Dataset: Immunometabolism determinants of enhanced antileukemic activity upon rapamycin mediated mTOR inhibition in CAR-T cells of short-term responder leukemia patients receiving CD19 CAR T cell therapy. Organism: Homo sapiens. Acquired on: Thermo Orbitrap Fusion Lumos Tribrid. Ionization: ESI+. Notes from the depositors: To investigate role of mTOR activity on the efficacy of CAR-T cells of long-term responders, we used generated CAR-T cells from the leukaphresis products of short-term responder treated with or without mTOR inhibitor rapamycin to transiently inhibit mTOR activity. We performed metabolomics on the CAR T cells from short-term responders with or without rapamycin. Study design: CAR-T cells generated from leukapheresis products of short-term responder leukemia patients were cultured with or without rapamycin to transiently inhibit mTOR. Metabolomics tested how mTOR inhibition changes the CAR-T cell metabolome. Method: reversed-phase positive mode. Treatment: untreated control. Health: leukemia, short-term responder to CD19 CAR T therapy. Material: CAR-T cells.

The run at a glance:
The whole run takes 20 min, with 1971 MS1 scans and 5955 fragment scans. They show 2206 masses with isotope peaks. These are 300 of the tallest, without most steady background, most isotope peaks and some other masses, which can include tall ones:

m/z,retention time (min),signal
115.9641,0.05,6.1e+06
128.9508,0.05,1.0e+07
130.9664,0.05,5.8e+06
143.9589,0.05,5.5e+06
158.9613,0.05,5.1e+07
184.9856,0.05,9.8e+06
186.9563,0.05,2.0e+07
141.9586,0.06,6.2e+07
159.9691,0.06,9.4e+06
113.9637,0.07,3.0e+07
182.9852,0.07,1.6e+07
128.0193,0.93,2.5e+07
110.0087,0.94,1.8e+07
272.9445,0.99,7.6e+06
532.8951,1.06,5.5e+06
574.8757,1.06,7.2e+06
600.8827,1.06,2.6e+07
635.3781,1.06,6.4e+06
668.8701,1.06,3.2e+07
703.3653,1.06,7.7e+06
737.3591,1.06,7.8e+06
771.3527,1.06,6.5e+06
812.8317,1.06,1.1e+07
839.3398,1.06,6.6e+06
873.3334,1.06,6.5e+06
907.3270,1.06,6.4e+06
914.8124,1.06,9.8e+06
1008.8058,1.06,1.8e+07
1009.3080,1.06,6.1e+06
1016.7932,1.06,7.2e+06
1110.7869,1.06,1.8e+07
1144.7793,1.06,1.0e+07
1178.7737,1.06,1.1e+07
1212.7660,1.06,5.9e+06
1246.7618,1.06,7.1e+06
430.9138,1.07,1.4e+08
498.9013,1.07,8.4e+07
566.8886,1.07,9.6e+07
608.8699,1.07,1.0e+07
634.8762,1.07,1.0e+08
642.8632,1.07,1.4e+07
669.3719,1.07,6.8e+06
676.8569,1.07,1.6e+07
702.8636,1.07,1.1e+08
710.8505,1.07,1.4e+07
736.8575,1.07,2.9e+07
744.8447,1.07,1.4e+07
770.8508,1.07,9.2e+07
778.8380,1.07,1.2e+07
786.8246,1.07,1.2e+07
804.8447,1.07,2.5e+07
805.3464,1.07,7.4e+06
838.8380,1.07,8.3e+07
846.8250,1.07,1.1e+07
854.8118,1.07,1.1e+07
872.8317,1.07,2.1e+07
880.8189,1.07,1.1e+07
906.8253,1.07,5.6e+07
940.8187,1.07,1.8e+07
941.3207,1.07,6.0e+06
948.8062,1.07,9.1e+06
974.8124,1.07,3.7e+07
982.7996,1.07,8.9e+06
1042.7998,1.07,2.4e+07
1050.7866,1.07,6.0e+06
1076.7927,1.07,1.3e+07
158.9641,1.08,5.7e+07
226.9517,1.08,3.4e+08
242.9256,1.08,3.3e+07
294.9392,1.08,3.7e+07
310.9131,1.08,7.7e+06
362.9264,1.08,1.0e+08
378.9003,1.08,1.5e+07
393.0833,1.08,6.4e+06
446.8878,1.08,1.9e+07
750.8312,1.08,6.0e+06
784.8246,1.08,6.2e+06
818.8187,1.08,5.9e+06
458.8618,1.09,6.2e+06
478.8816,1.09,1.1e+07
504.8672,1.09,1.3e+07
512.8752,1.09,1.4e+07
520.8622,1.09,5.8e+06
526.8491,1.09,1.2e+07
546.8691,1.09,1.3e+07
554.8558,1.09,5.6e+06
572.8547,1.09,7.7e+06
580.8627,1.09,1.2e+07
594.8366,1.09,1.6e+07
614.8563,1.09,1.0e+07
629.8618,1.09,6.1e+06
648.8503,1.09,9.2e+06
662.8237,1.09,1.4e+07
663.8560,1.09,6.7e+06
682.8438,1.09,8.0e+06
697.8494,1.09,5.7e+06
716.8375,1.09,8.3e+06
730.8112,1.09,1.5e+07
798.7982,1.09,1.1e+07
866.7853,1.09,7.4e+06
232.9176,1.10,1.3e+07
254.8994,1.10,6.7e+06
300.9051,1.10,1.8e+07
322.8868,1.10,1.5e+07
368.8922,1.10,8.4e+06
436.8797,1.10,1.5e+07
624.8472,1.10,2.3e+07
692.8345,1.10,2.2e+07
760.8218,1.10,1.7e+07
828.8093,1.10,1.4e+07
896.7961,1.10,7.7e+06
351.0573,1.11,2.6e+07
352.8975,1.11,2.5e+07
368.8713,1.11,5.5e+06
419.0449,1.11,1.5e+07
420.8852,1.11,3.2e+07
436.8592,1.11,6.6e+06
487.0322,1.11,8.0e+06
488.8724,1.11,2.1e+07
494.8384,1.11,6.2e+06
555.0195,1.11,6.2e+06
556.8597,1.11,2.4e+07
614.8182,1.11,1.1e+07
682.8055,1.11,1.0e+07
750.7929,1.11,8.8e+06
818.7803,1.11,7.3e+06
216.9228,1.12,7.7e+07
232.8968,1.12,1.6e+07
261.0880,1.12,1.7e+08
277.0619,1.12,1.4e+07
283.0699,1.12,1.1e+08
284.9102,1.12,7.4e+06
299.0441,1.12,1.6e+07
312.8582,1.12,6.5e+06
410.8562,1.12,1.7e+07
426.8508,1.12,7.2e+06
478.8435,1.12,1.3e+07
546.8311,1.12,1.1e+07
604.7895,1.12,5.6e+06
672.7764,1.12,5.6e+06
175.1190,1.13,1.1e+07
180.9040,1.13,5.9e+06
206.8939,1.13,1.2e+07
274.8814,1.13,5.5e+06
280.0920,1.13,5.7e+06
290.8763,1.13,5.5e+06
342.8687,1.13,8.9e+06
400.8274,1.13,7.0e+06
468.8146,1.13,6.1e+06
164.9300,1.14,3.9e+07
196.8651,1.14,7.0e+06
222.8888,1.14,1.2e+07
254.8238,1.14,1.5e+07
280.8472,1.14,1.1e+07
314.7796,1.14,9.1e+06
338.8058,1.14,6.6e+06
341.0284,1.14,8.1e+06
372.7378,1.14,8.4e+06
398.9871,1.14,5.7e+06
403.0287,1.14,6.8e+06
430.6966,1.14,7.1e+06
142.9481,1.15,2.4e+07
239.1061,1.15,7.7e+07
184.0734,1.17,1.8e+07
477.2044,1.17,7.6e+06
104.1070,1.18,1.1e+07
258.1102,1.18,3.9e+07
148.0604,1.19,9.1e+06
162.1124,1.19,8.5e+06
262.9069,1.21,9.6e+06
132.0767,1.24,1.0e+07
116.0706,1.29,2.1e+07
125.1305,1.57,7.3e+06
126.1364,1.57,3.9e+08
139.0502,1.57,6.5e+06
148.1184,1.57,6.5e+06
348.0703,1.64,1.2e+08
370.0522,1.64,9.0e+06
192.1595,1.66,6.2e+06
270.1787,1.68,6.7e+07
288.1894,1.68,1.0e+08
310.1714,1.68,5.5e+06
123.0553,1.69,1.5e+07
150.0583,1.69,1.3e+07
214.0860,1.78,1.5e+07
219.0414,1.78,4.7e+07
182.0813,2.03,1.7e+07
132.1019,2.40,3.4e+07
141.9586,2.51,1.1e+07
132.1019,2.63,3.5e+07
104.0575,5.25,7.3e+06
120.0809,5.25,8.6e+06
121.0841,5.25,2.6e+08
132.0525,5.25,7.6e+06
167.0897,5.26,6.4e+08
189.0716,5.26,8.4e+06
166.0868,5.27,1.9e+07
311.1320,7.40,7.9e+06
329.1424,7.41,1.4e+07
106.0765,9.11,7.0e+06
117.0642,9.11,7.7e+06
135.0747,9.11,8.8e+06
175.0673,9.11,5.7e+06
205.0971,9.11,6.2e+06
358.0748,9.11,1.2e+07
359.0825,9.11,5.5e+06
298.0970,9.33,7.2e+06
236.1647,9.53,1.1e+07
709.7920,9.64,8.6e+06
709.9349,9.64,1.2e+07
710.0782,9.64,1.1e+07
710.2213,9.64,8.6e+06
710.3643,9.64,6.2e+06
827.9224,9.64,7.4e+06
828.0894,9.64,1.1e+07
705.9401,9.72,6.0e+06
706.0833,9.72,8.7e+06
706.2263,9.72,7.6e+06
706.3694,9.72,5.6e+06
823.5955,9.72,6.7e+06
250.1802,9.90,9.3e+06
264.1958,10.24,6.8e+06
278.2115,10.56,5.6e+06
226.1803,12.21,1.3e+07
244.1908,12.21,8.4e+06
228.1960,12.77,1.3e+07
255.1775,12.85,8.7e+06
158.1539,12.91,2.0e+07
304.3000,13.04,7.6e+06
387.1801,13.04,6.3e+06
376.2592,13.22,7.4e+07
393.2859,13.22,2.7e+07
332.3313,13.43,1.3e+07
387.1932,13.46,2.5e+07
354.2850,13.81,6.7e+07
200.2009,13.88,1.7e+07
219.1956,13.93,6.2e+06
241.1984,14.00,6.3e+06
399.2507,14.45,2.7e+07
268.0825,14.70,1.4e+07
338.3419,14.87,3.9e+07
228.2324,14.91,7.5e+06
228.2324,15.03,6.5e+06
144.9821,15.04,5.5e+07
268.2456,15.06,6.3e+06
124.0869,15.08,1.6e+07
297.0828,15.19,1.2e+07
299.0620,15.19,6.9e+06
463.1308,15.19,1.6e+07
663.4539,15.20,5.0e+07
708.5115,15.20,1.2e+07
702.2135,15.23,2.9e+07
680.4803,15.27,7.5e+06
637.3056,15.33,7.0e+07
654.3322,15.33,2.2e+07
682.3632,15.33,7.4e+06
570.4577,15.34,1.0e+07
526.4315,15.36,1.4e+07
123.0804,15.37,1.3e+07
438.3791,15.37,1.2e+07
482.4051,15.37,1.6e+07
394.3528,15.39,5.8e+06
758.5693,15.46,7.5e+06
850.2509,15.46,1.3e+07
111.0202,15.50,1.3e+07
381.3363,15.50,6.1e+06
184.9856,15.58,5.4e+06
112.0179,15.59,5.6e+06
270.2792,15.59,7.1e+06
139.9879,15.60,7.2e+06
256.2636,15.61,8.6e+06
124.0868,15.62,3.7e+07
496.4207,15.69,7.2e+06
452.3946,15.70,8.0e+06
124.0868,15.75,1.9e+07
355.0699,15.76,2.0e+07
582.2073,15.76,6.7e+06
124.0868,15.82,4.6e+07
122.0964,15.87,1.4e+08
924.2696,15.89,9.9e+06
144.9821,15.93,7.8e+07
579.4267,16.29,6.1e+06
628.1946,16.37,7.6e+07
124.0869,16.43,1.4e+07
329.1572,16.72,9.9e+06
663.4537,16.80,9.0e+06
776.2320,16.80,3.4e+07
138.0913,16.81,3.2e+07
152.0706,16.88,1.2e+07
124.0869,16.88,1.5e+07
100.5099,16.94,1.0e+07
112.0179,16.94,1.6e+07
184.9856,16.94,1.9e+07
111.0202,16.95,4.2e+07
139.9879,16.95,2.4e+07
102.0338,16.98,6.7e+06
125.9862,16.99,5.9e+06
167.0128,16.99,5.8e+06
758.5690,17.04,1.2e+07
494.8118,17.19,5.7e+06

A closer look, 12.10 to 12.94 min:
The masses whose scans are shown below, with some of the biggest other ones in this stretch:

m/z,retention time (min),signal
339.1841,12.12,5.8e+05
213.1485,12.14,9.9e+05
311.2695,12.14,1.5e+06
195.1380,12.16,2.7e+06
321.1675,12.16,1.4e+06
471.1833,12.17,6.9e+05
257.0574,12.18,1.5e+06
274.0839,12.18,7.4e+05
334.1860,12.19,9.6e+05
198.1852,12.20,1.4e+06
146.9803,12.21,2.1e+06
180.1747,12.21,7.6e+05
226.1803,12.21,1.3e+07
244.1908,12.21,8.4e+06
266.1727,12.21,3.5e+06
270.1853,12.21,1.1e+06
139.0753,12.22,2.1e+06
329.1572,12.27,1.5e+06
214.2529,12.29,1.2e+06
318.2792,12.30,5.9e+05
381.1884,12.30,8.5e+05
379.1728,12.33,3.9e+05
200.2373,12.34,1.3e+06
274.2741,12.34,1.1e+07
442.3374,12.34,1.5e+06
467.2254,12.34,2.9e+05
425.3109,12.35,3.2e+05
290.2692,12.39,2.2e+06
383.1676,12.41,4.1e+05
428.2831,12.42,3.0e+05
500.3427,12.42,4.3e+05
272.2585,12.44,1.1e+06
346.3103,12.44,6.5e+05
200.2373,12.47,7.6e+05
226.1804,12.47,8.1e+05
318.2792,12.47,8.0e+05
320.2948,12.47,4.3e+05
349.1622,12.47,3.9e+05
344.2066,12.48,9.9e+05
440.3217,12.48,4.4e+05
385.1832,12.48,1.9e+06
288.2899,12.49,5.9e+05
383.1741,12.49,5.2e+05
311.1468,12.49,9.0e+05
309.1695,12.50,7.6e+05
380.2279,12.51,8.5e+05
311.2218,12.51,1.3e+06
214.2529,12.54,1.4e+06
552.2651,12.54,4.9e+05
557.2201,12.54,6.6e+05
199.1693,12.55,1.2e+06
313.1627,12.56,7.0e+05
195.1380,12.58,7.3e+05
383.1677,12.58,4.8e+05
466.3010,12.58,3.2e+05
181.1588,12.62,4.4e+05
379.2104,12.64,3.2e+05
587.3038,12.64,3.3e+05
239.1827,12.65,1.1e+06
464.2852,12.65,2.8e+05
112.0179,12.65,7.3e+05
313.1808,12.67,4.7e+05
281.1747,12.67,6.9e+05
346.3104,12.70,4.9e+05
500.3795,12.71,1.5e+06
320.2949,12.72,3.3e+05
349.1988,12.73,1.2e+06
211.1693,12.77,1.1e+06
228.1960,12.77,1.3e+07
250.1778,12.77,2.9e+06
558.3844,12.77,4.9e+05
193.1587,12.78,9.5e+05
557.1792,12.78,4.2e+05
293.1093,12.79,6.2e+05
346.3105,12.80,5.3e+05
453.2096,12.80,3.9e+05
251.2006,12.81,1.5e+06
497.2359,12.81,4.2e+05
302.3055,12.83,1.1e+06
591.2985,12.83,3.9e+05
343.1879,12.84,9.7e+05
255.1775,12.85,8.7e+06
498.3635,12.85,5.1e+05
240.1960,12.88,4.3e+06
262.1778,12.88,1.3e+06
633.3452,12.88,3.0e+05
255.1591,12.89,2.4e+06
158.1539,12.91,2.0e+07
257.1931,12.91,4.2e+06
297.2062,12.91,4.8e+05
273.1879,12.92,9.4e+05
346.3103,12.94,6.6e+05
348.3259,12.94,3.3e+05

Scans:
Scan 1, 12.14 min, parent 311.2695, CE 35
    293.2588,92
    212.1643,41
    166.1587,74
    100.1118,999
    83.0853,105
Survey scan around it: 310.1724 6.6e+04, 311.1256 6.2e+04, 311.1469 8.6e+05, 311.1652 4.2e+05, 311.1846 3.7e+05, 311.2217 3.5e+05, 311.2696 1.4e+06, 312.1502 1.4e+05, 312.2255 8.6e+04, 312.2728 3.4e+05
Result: Tentatively 1,8-diazacycloicosane-9,20-dione, O=C1CCCCCCCCCCC(=O)NCCCCCCN1 (C18H34N2O2, [M+H]+). The spectrum may be mixed.
Candidates for C18H34N2O2 [M+H]+, with the chance of each: 0.52 1,8-diazacycloicosane-9,20-dione, O=C1CCCCCCCCCCC(=O)NCCCCCCN1; 0.48 something else
Annotated peaks: m/z 293.2588 C18H33N2O+ loss of H2O; m/z 212.1643 C12H22NO2+ loss of C6H13N; m/z 166.1587 C11H20N+; m/z 100.1118 C6H14N+; m/z 83.0853 C6H11+

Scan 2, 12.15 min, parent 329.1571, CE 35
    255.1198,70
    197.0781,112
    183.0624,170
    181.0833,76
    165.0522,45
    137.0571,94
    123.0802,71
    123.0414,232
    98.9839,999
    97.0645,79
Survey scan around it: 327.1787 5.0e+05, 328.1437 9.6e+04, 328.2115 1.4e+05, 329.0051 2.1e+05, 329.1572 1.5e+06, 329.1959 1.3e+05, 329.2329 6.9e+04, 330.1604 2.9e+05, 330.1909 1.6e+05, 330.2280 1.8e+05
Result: Best ion formula, uncertain: C14H26NaO7+. Another ion of the same compound would help confirm this.
Annotated peaks: m/z 255.1198 C11H20NaO5+ loss of C3H6O2; m/z 197.0781 C8H14NaO4+; m/z 183.0624 C7H12NaO4+; m/z 181.0833 C8H14NaO3+; m/z 165.0522 C7H10NaO3+; m/z 137.0571 C6H10NaO2+; m/z 123.0802 C8H11O+; m/z 123.0414 C5H8NaO2+; m/z 97.0645 C6H9O+

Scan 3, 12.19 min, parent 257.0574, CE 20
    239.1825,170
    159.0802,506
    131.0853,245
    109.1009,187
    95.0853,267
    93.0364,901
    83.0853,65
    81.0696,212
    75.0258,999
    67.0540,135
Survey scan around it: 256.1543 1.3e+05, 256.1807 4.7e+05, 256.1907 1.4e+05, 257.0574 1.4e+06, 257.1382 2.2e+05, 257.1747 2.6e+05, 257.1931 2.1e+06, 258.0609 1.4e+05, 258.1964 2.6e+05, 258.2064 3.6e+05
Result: Neutral losses: H3PO4 to 159.0802. Low-mass fragments fit 131.0853 C10H11+, 109.1009 C8H13+, 95.0853 C7H11+, 83.0853 C6H11+, 81.0696 C6H9+, 67.0540 C5H7+. No confident formula. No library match. The spectrum may be mixed.

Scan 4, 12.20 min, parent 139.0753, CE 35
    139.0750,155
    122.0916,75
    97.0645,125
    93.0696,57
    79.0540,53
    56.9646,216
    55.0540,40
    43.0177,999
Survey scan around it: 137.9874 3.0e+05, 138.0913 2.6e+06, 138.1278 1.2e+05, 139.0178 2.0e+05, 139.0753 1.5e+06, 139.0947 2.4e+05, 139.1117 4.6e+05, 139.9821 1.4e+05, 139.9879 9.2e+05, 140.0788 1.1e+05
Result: C8H11O2+; most likely C8H10O2 as [M+H]+. No structure assigned.
Candidates for C8H10O2 [M+H]+, with the chance of each: 0.36 3-Acetyl-2,5-dimethylfuran, CC(=O)c1cc(C)oc1C; 0.04 2-Acetyl-3,5-dimethylfuran, CC(=O)c1oc(C)cc1C; 0.03 1-(4-methylfuran-2-yl)propan-2-one, CC(=O)Cc1cc(C)co1; 0.57 something else
Annotated peaks: m/z 139.0750 precursor; m/z 97.0645 C6H9O+ loss of C2H2O; m/z 93.0696 C7H9+ loss of CH2O2; m/z 79.0540 C6H7+ loss of C2H4O2; m/z 55.0540 C4H7+ loss of C4H4O2; m/z 43.0177 C2H3O+ loss of C6H8O

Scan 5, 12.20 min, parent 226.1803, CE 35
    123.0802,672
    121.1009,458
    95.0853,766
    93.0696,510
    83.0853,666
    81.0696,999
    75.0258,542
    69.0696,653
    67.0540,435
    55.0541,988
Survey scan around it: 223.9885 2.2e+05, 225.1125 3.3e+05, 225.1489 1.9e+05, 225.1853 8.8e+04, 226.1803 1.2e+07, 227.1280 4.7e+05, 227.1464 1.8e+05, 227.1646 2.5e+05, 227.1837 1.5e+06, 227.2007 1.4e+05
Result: Best ion formula, uncertain: C13H24NO2+.
Annotated peaks: m/z 123.0802 C8H11O+; m/z 121.1009 C9H13+; m/z 95.0853 C7H11+; m/z 93.0696 C7H9+; m/z 83.0853 C6H11+; m/z 81.0696 C6H9+; m/z 69.0696 C5H9+; m/z 67.0540 C5H7+; m/z 55.0541 C4H7+

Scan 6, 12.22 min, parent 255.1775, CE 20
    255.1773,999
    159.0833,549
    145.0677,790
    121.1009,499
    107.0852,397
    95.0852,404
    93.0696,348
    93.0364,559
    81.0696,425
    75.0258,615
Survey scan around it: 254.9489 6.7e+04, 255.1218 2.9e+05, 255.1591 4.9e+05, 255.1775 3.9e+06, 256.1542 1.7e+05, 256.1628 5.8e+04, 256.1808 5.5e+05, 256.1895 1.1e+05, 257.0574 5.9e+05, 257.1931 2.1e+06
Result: Candidate ion formulas, none certain: C15H27OS+ 0.89. If C15H27OS+: fragment formulas: 159.0833 C8H15OS+, 145.0677 C7H13OS+, 121.1009 C9H13+, 107.0852 C8H11+, 95.0852 C7H11+, 93.0696 C7H9+, 93.0364 C3H9OS+, 81.0696 C6H9+, 75.0258 C3H7S+. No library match.

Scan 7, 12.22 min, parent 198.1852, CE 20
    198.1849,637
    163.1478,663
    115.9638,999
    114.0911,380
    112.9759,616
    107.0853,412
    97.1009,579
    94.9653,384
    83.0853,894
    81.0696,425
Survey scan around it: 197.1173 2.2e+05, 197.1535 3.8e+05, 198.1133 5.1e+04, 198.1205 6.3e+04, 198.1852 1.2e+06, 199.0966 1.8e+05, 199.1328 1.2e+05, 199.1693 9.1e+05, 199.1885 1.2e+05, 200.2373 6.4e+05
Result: Composition C12H24NO+; not identified further.
Candidates for C12H25NO2 [M+H-H2O]+, with the chance of each: 0.07 3-hydroxydodecanamide, CCCCCCCCCC(O)CC(N)=O; 0.03 CCCCCCC(O)CCCCC(N)=O (in silico); 0.90 something else
Annotated peaks: m/z 198.1849 precursor; m/z 163.1478 C12H19+ loss of H2O + NH3; m/z 114.0911 C6H12NO+ loss of C6H12; m/z 107.0853 C8H11+; m/z 97.1009 C7H13+; m/z 83.0853 C6H11+; m/z 81.0696 C6H9+

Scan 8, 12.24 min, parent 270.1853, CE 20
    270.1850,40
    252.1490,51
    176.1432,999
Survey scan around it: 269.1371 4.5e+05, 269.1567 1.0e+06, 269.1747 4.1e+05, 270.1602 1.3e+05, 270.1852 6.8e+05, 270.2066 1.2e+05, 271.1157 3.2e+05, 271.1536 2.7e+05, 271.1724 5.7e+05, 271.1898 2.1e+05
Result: C18H24NO+; most likely C18H23NO as [M+H]+. No structure assigned.
Annotated peaks: m/z 270.1850 precursor; m/z 176.1432 C12H18N+ loss of C6H6O

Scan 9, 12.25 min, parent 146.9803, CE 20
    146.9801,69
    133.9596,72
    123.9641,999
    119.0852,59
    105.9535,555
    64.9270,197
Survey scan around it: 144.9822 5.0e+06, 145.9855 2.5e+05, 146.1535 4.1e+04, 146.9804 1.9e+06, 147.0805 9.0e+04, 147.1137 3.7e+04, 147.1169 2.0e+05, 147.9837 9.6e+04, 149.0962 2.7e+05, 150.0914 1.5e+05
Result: Likely inorganic or metal-containing ion.

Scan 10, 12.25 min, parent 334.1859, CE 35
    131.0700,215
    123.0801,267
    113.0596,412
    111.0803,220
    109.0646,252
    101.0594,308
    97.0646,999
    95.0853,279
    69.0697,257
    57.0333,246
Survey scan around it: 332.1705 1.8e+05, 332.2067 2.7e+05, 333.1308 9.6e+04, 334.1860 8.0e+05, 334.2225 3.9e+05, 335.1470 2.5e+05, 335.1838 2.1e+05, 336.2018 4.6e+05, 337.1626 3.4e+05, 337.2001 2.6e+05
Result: Composition C15H28NO7+; not identified further.
Annotated peaks: m/z 131.0700 C6H11O3+; m/z 123.0801 C8H11O+; m/z 113.0596 C6H9O2+; m/z 111.0803 C7H11O+; m/z 109.0646 C7H9O+; m/z 101.0594 C5H9O2+; m/z 97.0646 C6H9O+; m/z 95.0853 C7H11+; m/z 69.0697 C5H9+; m/z 57.0333 C3H5O+

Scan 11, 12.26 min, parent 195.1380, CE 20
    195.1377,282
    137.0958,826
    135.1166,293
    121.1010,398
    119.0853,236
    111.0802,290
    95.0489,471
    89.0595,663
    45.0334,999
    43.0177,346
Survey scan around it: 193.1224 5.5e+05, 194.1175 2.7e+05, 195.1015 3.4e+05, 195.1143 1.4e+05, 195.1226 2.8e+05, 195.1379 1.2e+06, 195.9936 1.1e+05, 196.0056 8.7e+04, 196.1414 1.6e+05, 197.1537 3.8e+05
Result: C12H19O2+; most likely C12H18O2 as [M+H]+. No structure assigned.
Annotated peaks: m/z 195.1377 precursor; m/z 137.0958 C9H13O+ loss of C3H6O; m/z 135.1166 C10H15+ loss of C2H4O2; m/z 121.1010 C9H13+ loss of C3H6O2; m/z 119.0853 C9H11+ loss of C3H8O2; m/z 111.0802 C7H11O+ loss of C5H8O; m/z 95.0489 C6H7O+; m/z 45.0334 C2H5O+; m/z 43.0177 C2H3O+

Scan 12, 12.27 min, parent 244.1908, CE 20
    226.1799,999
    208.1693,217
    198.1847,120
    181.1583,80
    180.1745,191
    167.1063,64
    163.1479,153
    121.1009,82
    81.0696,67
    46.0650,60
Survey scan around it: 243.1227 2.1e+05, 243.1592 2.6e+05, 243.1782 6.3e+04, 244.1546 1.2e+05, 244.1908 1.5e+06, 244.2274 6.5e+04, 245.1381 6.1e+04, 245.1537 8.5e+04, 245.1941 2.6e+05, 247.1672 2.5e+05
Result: C13H26NO3+; most likely C13H25NO3 as [M+H]+. No structure assigned.
Candidates for C13H25NO3 [M+H]+, with the chance of each: 0.21 13-amino-13-oxotridecanoic acid, NC(=O)CCCCCCCCCCCC(=O)O (in silico); 0.79 something else
Annotated peaks: m/z 226.1799 C13H24NO2+ loss of H2O; m/z 208.1693 C13H22NO+ loss of 2 H2O; m/z 198.1847 C12H24NO+ loss of CH2O2; m/z 181.1583 C12H21O+ loss of CH5NO2; m/z 180.1745 C12H22N+ loss of CH2O2 + H2O; m/z 167.1063 C10H15O2+; m/z 163.1479 C12H19+; m/z 121.1009 C9H13+; m/z 81.0696 C6H9+; m/z 46.0650 C2H8N+

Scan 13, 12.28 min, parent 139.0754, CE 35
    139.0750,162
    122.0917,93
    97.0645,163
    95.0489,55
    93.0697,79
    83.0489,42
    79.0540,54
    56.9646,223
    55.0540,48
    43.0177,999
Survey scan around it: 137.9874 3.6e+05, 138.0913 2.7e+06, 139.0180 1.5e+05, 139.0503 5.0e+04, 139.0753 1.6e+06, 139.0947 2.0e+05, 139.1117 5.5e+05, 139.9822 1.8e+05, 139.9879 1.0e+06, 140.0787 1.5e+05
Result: C8H11O2+; most likely C8H10O2 as [M+H]+. No structure assigned.
Candidates for C8H10O2 [M+H]+, with the chance of each: 0.36 3-Acetyl-2,5-dimethylfuran, CC(=O)c1cc(C)oc1C; 0.04 2-Acetyl-3,5-dimethylfuran, CC(=O)c1oc(C)cc1C; 0.03 1-(4-methylfuran-2-yl)propan-2-one, CC(=O)Cc1cc(C)co1; 0.57 something else
Annotated peaks: m/z 139.0750 precursor; m/z 97.0645 C6H9O+ loss of C2H2O; m/z 95.0489 C6H7O+ loss of C2H4O; m/z 93.0697 C7H9+ loss of CH2O2; m/z 83.0489 C5H7O+ loss of C3H4O; m/z 79.0540 C6H7+ loss of C2H4O2; m/z 55.0540 C4H7+ loss of C4H4O2; m/z 43.0177 C2H3O+ loss of C6H8O

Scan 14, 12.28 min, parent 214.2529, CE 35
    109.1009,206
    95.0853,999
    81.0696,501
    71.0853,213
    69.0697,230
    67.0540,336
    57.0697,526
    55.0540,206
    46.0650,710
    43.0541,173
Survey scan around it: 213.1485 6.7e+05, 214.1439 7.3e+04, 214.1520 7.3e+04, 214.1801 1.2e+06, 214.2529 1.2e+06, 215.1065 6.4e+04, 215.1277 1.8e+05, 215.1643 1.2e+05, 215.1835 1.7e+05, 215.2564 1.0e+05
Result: C14H32N+; most likely C14H31N as [M+H]+. No structure assigned. The spectrum may be mixed.
Candidates for C14H31N [M]+, with the chance of each: 0.11 N,N-Dimethyldodecylamine, CCCCCCCCCCCCN(C)C; 0.89 something else
Annotated peaks: m/z 71.0853 C5H11+; m/z 69.0697 C5H9+; m/z 57.0697 C4H9+; m/z 55.0540 C4H7+; m/z 46.0650 C2H8N+; m/z 43.0541 C3H7+

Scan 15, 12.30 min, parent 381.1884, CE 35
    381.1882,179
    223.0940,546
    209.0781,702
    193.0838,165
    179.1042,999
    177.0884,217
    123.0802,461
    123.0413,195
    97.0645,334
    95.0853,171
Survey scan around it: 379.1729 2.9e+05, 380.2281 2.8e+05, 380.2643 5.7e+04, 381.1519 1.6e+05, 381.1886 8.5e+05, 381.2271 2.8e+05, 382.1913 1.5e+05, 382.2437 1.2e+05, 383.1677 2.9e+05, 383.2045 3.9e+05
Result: Best ion formula, uncertain: C18H30NaO7+. The call may need more than this one scan.
Annotated peaks: m/z 381.1882 precursor; m/z 223.0940 C10H16NaO4+; m/z 209.0781 C9H14NaO4+; m/z 193.0838 C9H14NaO3+; m/z 179.1042 C9H16NaO2+; m/z 177.0884 C9H14NaO2+; m/z 123.0802 C8H11O+; m/z 123.0413 C5H8NaO2+; m/z 97.0645 C6H9O+; m/z 95.0853 C7H11+

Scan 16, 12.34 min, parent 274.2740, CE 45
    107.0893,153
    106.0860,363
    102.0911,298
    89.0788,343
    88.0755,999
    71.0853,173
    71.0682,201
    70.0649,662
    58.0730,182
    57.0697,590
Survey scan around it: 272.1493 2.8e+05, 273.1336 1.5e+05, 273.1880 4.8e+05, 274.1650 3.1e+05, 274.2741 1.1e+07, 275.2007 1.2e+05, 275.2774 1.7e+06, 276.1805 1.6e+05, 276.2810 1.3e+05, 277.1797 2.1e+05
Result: Formula C16H35NO2, ion [M+H]+. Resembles Lauryldiethanolamine (CCCCCCCCCCCCN(CCO)CCO) but not peak for peak; possibly an isomer. The spectrum does not place double bonds or branches.
Annotated peaks: m/z 106.0860 C4H12NO2+; m/z 102.0911 C5H12NO+; m/z 88.0755 C4H10NO+; m/z 71.0853 C5H11+; m/z 70.0649 C4H8N+; m/z 57.0697 C4H9+

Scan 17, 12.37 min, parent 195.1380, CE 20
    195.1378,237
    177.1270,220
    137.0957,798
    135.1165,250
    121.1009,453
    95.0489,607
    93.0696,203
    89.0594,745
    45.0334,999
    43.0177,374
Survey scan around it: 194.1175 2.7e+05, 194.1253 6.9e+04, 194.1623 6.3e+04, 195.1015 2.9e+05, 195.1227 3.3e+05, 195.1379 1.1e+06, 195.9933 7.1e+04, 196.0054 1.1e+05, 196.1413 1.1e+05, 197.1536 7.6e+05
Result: Composition C12H19O2+; not identified further.
Annotated peaks: m/z 195.1378 precursor; m/z 177.1270 C12H17O+ loss of H2O; m/z 137.0957 C9H13O+ loss of C3H6O; m/z 135.1165 C10H15+ loss of C2H4O2; m/z 121.1009 C9H13+ loss of C3H6O2; m/z 95.0489 C6H7O+; m/z 93.0696 C7H9+; m/z 45.0334 C2H5O+; m/z 43.0177 C2H3O+

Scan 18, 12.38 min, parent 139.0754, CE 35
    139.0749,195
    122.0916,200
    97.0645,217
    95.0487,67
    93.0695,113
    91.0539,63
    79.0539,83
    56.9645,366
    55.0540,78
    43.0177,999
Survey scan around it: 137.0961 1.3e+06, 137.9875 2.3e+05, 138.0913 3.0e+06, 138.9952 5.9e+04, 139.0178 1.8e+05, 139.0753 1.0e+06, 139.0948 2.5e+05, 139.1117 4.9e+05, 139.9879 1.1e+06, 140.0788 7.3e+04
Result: C8H11O2+; most likely C8H10O2 as [M+H]+. No structure assigned.
Candidates for C8H10O2 [M+H]+, with the chance of each: 0.36 3-Acetyl-2,5-dimethylfuran, CC(=O)c1cc(C)oc1C; 0.04 2-Acetyl-3,5-dimethylfuran, CC(=O)c1oc(C)cc1C; 0.03 1-(4-methylfuran-2-yl)propan-2-one, CC(=O)Cc1cc(C)co1; 0.57 something else
Annotated peaks: m/z 139.0749 precursor; m/z 97.0645 C6H9O+ loss of C2H2O; m/z 95.0487 C6H7O+ loss of C2H4O; m/z 93.0695 C7H9+ loss of CH2O2; m/z 91.0539 C7H7+ loss of CH4O2; m/z 79.0539 C6H7+ loss of C2H4O2; m/z 55.0540 C4H7+ loss of C4H4O2; m/z 43.0177 C2H3O+ loss of C6H8O

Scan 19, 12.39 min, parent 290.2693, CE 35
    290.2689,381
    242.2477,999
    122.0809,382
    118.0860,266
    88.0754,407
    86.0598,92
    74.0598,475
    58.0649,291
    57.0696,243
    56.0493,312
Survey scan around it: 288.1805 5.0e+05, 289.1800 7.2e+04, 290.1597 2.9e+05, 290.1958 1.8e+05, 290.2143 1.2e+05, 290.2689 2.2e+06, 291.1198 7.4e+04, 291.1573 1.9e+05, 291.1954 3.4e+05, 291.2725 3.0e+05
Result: Composition C16H36NO3+; not identified further.
Annotated peaks: m/z 290.2689 precursor; m/z 242.2477 C15H32NO+ loss of CH4O2; m/z 122.0809 C4H12NO3+; m/z 118.0860 C5H12NO2+; m/z 88.0754 C4H10NO+; m/z 86.0598 C4H8NO+; m/z 74.0598 C3H8NO+; m/z 58.0649 C3H8N+; m/z 57.0696 C4H9+; m/z 56.0493 C3H6N+

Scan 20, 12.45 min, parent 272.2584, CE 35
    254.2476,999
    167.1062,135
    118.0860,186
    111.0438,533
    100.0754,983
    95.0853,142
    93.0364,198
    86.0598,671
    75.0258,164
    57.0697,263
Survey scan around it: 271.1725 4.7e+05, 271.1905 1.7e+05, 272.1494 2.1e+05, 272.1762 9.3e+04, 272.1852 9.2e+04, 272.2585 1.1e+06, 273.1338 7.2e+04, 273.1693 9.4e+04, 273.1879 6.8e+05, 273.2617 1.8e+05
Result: Composition C16H34NO2+; not identified further.
Annotated peaks: m/z 254.2476 C16H32NO+ loss of H2O; m/z 118.0860 C5H12NO2+; m/z 100.0754 C5H10NO+; m/z 95.0853 C7H11+; m/z 86.0598 C4H8NO+; m/z 57.0697 C4H9+

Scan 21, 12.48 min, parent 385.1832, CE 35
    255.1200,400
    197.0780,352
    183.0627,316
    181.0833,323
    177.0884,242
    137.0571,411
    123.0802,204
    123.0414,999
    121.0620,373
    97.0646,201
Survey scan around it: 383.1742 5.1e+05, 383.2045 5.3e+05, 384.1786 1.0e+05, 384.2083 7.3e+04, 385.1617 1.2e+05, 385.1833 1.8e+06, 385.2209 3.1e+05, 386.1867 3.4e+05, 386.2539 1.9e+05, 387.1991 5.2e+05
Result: C17H30NaO8+; most likely C17H30O8 as [M+Na]+. No structure assigned. Another ion of the same compound would help confirm this.
Annotated peaks: m/z 255.1200 C11H20NaO5+; m/z 197.0780 C8H14NaO4+; m/z 183.0627 C7H12NaO4+; m/z 181.0833 C8H14NaO3+; m/z 177.0884 C9H14NaO2+; m/z 137.0571 C6H10NaO2+; m/z 123.0802 C8H11O+; m/z 123.0414 C5H8NaO2+; m/z 121.0620 C6H10NaO+; m/z 97.0646 C6H9O+

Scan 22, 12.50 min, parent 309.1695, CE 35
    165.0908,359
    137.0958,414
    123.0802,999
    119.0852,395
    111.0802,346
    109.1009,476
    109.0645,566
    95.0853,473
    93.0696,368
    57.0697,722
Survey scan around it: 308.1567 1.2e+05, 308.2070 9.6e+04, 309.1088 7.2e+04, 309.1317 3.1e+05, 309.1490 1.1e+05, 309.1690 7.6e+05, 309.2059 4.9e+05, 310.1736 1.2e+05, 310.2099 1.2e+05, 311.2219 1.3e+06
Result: Best ion formula, uncertain: C17H25O5+. The call may need more than this one scan. The spectrum may be mixed.
Annotated peaks: m/z 165.0908 C10H13O2+; m/z 137.0958 C9H13O+; m/z 123.0802 C8H11O+; m/z 119.0852 C9H11+; m/z 111.0802 C7H11O+; m/z 109.1009 C8H13+; m/z 109.0645 C7H9O+; m/z 95.0853 C7H11+; m/z 93.0696 C7H9+; m/z 57.0697 C4H9+

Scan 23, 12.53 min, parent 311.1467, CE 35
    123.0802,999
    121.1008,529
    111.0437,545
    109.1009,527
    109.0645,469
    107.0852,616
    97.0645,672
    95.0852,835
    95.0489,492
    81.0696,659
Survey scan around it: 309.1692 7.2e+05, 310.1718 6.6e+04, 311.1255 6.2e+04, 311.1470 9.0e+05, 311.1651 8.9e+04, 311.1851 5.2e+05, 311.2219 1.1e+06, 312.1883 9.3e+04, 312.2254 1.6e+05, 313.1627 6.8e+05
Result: Best ion formula, uncertain: C14H24NaO6+. The call may need more than this one scan. The spectrum may be mixed.
Annotated peaks: m/z 123.0802 C8H11O+; m/z 121.1008 C9H13+; m/z 111.0437 C6H7O2+; m/z 109.1009 C8H13+; m/z 109.0645 C7H9O+; m/z 107.0852 C8H11+; m/z 97.0645 C6H9O+; m/z 95.0852 C7H11+; m/z 95.0489 C6H7O+; m/z 81.0696 C6H9+

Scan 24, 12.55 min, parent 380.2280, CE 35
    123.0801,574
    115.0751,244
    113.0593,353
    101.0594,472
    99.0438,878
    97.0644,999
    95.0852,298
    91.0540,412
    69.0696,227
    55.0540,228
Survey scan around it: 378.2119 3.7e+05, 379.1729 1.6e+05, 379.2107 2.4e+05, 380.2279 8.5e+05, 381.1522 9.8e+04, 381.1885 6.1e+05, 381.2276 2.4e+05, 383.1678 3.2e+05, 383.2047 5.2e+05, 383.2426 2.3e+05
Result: C17H34NO8+; most likely C17H30O8 as [M+NH4]+. No structure assigned.
Annotated peaks: m/z 123.0801 C8H11O+; m/z 115.0751 C6H11O2+; m/z 113.0593 C6H9O2+; m/z 101.0594 C5H9O2+; m/z 99.0438 C5H7O2+; m/z 97.0644 C6H9O+; m/z 95.0852 C7H11+; m/z 91.0540 C7H7+; m/z 69.0696 C5H9+; m/z 55.0540 C4H7+

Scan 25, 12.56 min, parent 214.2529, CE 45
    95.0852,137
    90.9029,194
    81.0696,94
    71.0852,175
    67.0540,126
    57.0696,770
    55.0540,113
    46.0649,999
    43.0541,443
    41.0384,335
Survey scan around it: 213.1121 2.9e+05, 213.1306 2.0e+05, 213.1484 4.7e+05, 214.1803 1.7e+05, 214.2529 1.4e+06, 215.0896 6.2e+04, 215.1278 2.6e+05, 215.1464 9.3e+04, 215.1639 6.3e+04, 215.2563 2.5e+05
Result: [M+H]+ of C14H31N; a weak lead is N,N-Dimethyldodecylamine, CCCCCCCCCCCCN(C)C or something close to it.
Annotated peaks: m/z 71.0852 C5H11+; m/z 57.0696 C4H9+; m/z 55.0540 C4H7+; m/z 46.0649 C2H8N+; m/z 43.0541 C3H7+; m/z 41.0384 C3H5+

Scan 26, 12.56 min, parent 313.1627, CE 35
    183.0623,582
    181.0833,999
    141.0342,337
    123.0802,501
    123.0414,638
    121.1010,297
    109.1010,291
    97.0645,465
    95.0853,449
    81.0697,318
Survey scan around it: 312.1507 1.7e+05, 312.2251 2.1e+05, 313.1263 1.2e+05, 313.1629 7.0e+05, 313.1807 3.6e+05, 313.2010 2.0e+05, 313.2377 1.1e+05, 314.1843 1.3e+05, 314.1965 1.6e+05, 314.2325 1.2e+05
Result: Best ion formula, uncertain: C14H26NaO6+. The call may need more than this one scan. The spectrum may be mixed.
Annotated peaks: m/z 183.0623 C7H12NaO4+; m/z 181.0833 C8H14NaO3+; m/z 123.0802 C8H11O+; m/z 123.0414 C5H8NaO2+; m/z 121.1010 C9H13+; m/z 109.1010 C8H13+; m/z 97.0645 C6H9O+; m/z 95.0853 C7H11+; m/z 81.0697 C6H9+

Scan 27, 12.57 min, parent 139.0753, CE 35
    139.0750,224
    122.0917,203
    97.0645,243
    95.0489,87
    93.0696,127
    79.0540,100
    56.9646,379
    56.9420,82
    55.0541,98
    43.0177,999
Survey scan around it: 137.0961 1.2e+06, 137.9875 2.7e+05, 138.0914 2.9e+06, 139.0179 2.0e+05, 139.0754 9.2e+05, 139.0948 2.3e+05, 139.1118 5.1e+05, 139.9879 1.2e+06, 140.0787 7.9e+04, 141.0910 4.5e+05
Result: C8H11O2+; most likely C8H10O2 as [M+H]+. No structure assigned.
Candidates for C8H10O2 [M+H]+, with the chance of each: 0.36 3-Acetyl-2,5-dimethylfuran, CC(=O)c1cc(C)oc1C; 0.04 2-Acetyl-3,5-dimethylfuran, CC(=O)c1oc(C)cc1C; 0.03 1-(4-methylfuran-2-yl)propan-2-one, CC(=O)Cc1cc(C)co1; 0.57 something else
Annotated peaks: m/z 139.0750 precursor; m/z 97.0645 C6H9O+ loss of C2H2O; m/z 95.0489 C6H7O+ loss of C2H4O; m/z 93.0696 C7H9+ loss of CH2O2; m/z 79.0540 C6H7+ loss of C2H4O2; m/z 55.0541 C4H7+ loss of C4H4O2; m/z 43.0177 C2H3O+ loss of C6H8O

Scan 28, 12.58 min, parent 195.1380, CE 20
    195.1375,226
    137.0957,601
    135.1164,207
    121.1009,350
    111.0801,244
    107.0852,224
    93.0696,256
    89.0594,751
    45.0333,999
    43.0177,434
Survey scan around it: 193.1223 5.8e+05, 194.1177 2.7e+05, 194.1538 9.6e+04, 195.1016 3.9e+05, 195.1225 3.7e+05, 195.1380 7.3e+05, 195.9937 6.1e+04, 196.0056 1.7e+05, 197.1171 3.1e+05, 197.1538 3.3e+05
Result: C12H19O2+; most likely C12H18O2 as [M+H]+. No structure assigned.
Annotated peaks: m/z 195.1375 precursor; m/z 137.0957 C9H13O+ loss of C3H6O; m/z 135.1164 C10H15+ loss of C2H4O2; m/z 121.1009 C9H13+ loss of C3H6O2; m/z 111.0801 C7H11O+ loss of C5H8O; m/z 107.0852 C8H11+ loss of C4H8O2; m/z 93.0696 C7H9+; m/z 45.0333 C2H5O+; m/z 43.0177 C2H3O+

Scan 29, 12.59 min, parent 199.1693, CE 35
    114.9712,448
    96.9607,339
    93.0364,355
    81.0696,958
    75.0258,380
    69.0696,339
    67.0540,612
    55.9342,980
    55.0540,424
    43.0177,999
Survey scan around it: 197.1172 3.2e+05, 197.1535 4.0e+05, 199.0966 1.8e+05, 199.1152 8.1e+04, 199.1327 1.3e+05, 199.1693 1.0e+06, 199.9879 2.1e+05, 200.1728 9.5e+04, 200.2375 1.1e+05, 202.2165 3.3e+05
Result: C12H23O2+; most likely C12H22O2 as [M+H]+. No structure assigned.
Annotated peaks: m/z 81.0696 C6H9+; m/z 69.0696 C5H9+; m/z 67.0540 C5H7+; m/z 55.0540 C4H7+; m/z 43.0177 C2H3O+

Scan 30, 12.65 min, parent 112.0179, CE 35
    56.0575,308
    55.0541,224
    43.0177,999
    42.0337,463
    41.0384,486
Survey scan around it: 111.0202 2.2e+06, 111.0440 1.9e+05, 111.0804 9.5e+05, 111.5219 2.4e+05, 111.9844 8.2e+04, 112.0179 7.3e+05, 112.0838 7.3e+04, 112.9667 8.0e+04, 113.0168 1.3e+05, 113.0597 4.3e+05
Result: No confident formula. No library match.

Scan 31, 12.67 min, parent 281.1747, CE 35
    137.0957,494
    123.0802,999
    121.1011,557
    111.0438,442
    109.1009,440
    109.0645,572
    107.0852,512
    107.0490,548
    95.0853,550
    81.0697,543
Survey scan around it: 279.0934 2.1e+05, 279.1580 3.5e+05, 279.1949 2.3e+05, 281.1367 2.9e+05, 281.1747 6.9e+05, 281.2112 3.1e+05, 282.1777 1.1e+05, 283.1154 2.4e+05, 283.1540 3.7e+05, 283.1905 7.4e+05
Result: Composition C16H25O4+; not identified further.
Annotated peaks: m/z 137.0957 C9H13O+; m/z 123.0802 C8H11O+; m/z 121.1011 C9H13+; m/z 111.0438 C6H7O2+; m/z 109.1009 C8H13+; m/z 109.0645 C7H9O+; m/z 107.0852 C8H11+; m/z 107.0490 C7H7O+; m/z 95.0853 C7H11+; m/z 81.0697 C6H9+

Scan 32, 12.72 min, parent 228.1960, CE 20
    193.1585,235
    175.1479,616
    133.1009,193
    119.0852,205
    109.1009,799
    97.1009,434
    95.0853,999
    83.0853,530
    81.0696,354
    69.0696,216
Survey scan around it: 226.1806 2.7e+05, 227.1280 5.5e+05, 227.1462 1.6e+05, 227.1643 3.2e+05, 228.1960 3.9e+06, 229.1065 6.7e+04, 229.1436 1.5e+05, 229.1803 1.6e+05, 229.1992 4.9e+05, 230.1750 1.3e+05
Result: Composition C13H26NO2+; not identified further.
Annotated peaks: m/z 193.1585 C13H21O+ loss of H2O + NH3; m/z 175.1479 C13H19+ loss of 2 H2O + NH3; m/z 133.1009 C10H13+; m/z 119.0852 C9H11+; m/z 109.1009 C8H13+; m/z 97.1009 C7H13+; m/z 95.0853 C7H11+; m/z 83.0853 C6H11+; m/z 81.0696 C6H9+; m/z 69.0696 C5H9+

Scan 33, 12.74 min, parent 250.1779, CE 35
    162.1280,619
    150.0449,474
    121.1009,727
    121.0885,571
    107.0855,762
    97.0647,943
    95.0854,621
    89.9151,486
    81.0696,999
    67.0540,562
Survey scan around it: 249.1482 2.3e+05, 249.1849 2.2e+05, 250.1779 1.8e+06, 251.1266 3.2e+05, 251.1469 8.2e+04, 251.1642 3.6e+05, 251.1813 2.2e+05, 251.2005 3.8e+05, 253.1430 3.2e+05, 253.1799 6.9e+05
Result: Composition C13H25NNaO2+; not identified further. Another ion of the same compound would help confirm this.
Annotated peaks: m/z 162.1280 C11H16N+; m/z 121.1009 C9H13+; m/z 121.0885 C8H11N+•; m/z 107.0855 C8H11+; m/z 97.0647 C6H9O+; m/z 95.0854 C7H11+; m/z 81.0696 C6H9+; m/z 67.0540 C5H7+

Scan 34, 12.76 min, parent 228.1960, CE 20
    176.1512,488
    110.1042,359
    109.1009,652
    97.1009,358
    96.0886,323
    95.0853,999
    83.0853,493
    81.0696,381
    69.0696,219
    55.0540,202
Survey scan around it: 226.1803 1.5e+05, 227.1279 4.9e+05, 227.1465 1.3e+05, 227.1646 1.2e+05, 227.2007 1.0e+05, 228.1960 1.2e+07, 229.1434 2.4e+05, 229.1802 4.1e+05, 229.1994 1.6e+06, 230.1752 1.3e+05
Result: Composition C13H26NO2+; not identified further.
Candidates for C13H25NO2 [M+H]+, with the chance of each: 0.18 1-(heptan-2-ylamino)cyclopentane-1-carboxylic acid, CCCCCC(C)NC1(C(=O)O)CCCC1; 0.82 something else
Annotated peaks: m/z 109.1009 C8H13+; m/z 97.1009 C7H13+; m/z 95.0853 C7H11+; m/z 83.0853 C6H11+; m/z 81.0696 C6H9+; m/z 69.0696 C5H9+; m/z 55.0540 C4H7+

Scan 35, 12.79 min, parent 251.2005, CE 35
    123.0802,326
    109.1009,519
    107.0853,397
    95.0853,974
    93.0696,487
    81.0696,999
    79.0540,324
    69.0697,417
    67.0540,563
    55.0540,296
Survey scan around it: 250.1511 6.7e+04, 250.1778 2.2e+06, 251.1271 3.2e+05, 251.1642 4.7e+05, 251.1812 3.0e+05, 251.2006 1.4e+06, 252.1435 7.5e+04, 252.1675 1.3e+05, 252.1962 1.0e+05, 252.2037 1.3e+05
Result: Composition C16H27O2+; not identified further.
Annotated peaks: m/z 123.0802 C8H11O+; m/z 109.1009 C8H13+; m/z 107.0853 C8H11+; m/z 95.0853 C7H11+; m/z 93.0696 C7H9+; m/z 81.0696 C6H9+; m/z 79.0540 C6H7+; m/z 69.0697 C5H9+; m/z 67.0540 C5H7+; m/z 55.0540 C4H7+

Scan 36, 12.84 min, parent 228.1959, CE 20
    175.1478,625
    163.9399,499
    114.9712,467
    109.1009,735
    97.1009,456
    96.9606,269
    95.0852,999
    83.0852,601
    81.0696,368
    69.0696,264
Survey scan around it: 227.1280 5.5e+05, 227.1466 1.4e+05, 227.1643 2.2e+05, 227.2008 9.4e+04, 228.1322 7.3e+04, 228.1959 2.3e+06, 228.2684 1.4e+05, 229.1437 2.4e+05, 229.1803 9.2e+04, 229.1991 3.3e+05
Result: Composition C13H26NO2+; not identified further.
Annotated peaks: m/z 175.1478 C13H19+ loss of 2 H2O + NH3; m/z 109.1009 C8H13+; m/z 97.1009 C7H13+; m/z 95.0852 C7H11+; m/z 83.0852 C6H11+; m/z 81.0696 C6H9+; m/z 69.0696 C5H9+

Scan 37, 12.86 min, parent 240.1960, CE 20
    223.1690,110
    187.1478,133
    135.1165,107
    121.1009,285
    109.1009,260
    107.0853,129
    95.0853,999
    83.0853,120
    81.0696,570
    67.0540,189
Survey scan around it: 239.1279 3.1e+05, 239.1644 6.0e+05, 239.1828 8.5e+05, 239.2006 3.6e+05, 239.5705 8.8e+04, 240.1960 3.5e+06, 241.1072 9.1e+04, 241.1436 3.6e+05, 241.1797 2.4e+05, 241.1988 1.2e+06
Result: Composition C14H26NO2+; not identified further.
Annotated peaks: m/z 223.1690 C14H23O2+ loss of NH3; m/z 187.1478 C14H19+ loss of 2 H2O + NH3; m/z 135.1165 C10H15+; m/z 121.1009 C9H13+; m/z 109.1009 C8H13+; m/z 107.0853 C8H11+; m/z 95.0853 C7H11+; m/z 83.0853 C6H11+; m/z 81.0696 C6H9+; m/z 67.0540 C5H7+

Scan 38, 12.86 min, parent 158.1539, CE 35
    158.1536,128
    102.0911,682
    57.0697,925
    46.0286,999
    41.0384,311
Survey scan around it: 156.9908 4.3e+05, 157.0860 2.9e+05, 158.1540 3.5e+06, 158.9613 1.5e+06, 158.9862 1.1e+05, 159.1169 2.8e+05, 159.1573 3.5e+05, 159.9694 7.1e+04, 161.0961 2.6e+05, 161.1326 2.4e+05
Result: C9H20NO+; most likely C9H19NO as [M+H]+. No structure assigned.
Annotated peaks: m/z 158.1536 precursor; m/z 102.0911 C5H12NO+ loss of C4H8; m/z 57.0697 C4H9+; m/z 46.0286 CH4NO+; m/z 41.0384 C3H5+

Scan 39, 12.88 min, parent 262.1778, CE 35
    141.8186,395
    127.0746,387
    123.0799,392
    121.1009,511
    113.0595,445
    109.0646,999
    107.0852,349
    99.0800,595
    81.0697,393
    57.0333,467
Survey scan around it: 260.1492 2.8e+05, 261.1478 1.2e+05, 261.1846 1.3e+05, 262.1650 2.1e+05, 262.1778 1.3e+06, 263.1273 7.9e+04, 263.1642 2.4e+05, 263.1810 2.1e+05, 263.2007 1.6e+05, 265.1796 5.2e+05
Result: Composition C14H25NNaO2+; not identified further. Another ion of the same compound would help confirm this.
Annotated peaks: m/z 127.0746 C7H11O2+; m/z 123.0799 C8H11O+; m/z 121.1009 C9H13+; m/z 113.0595 C6H9O2+; m/z 109.0646 C7H9O+; m/z 107.0852 C8H11+; m/z 99.0800 C6H11O+; m/z 81.0697 C6H9+; m/z 57.0333 C3H5O+

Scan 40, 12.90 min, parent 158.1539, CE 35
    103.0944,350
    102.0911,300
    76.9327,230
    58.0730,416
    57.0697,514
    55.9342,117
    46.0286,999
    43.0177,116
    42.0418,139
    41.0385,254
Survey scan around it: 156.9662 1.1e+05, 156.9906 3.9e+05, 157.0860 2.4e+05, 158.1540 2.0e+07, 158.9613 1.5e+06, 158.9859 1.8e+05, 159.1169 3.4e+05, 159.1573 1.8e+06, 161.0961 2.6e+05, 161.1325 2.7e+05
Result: C9H20NO+; most likely C9H19NO as [M+H]+. No structure assigned.
Annotated peaks: m/z 102.0911 C5H12NO+ loss of C4H8; m/z 57.0697 C4H9+; m/z 46.0286 CH4NO+; m/z 43.0177 C2H3O+; m/z 41.0385 C3H5+

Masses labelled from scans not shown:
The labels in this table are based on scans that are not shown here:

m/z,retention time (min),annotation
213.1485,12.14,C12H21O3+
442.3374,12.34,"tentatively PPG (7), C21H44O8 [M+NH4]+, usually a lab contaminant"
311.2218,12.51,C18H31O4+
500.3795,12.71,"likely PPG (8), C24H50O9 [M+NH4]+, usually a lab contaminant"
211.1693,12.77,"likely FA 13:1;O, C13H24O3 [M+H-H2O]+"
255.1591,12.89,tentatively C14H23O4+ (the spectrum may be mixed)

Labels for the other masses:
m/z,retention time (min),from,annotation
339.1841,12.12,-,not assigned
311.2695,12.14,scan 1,"tentatively 1,8-diazacycloicosane-9,20-dione, C18H34N2O2 [M+H]+ (the spectrum may be mixed), usually a lab contaminant"
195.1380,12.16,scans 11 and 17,probably C12H18O2 [M+H]+
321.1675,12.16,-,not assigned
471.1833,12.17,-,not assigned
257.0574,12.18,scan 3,not assigned
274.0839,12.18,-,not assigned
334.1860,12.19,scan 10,C15H28NO7+
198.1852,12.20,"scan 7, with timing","C12H24NO+, probably an in-source fragment of the molecule that gives 244.1908 (C13H25NO3)"
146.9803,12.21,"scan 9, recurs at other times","probably an inorganic or metal-containing ion (perhaps background, or a peak's tail)"
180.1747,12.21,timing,probably an in-source fragment of the molecule that gives 244.1908 (C13H25NO3)
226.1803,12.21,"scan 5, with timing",probably [M+H-H2O]+ of the molecule that gives 244.1908 (C13H25NO3)
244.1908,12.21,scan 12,probably C13H25NO3 [M+H]+
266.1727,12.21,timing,probably [M+Na]+ of the molecule that gives 244.1908 (C13H25NO3)
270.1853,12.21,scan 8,probably C18H23NO [M+H]+
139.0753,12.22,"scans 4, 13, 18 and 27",probably C8H10O2 [M+H]+
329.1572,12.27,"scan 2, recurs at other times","tentatively C14H26NaO7+ (perhaps background, or a peak's tail)"
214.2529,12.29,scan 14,probably C14H31N [M+H]+ (the spectrum may be mixed)
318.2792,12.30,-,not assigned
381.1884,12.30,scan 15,tentatively C18H30NaO7+
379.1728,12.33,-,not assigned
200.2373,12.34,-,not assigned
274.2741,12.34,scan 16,"tentatively Lauryldiethanolamine or an isomer, C16H35NO2 [M+H]+, usually a lab contaminant"
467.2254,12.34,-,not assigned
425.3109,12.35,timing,"probably [M+H]+ of the molecule that gives 442.3374 (tentatively PPG (7)), usually a lab contaminant"
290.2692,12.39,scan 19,C16H36NO3+
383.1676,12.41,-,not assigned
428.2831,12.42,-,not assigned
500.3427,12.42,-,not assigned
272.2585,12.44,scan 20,C16H34NO2+
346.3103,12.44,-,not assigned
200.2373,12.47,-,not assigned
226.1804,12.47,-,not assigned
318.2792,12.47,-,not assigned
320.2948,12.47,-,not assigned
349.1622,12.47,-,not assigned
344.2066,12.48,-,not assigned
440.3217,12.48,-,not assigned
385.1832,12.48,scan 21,probably C17H30O8 [M+Na]+
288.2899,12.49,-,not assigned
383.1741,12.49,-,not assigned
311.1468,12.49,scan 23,tentatively C14H24NaO6+ (the spectrum may be mixed)
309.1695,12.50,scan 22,tentatively C17H25O5+ (the spectrum may be mixed)
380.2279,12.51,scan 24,probably C17H30O8 [M+NH4]+
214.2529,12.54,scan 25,"tentatively N,N-Dimethyldodecylamine or an isomer, C14H31N [M+H]+, usually a lab contaminant"
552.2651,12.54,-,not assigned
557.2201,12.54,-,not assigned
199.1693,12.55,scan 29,probably C12H22O2 [M+H]+
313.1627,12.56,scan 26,tentatively C14H26NaO6+ (the spectrum may be mixed)
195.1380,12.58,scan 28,probably C12H18O2 [M+H]+
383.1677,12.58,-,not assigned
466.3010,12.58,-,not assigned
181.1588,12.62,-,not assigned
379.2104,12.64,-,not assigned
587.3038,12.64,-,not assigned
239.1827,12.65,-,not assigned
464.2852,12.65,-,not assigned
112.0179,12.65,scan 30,not assigned
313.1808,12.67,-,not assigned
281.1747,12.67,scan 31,C16H25O4+
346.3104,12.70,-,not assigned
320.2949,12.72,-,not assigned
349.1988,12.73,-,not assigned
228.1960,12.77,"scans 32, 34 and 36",C13H26NO2+
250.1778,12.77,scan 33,probably C13H25NNaO2+
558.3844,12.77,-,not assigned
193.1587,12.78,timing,probably [M+H-2H2O]+ of the molecule that gives 211.1693 (likely FA 13:1;O)
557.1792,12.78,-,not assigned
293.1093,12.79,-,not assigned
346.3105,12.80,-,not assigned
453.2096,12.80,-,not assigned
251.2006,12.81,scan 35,C16H27O2+
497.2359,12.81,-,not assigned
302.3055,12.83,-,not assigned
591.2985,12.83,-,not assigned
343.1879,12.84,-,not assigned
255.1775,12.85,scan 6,not assigned
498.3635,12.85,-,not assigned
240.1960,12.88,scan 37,C14H26NO2+
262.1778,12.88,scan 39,probably C14H25NNaO2+
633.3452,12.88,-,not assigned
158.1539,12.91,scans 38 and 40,probably C9H19NO [M+H]+
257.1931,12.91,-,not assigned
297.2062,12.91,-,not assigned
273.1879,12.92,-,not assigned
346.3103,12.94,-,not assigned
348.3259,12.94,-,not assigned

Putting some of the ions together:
- At 12.21 min, 5 masses probably come from one molecule, C13H25NO3: 244.1908 [M+H]+, 266.1727 [M+Na]+, 226.1803 [M+H-H2O]+, 180.1747 fragment and 198.1852 fragment.
- At 12.34 min, 2 masses probably come from one molecule, tentatively PPG (7) (C21H44O8), usually a lab contaminant: 442.3374 [M+NH4]+ and 425.3109 [M+H]+.
- At 12.77 min, 2 masses probably come from one molecule, likely FA 13:1;O (C13H24O3): 211.1693 [M+H-H2O]+ and 193.1587 [M+H-2H2O]+.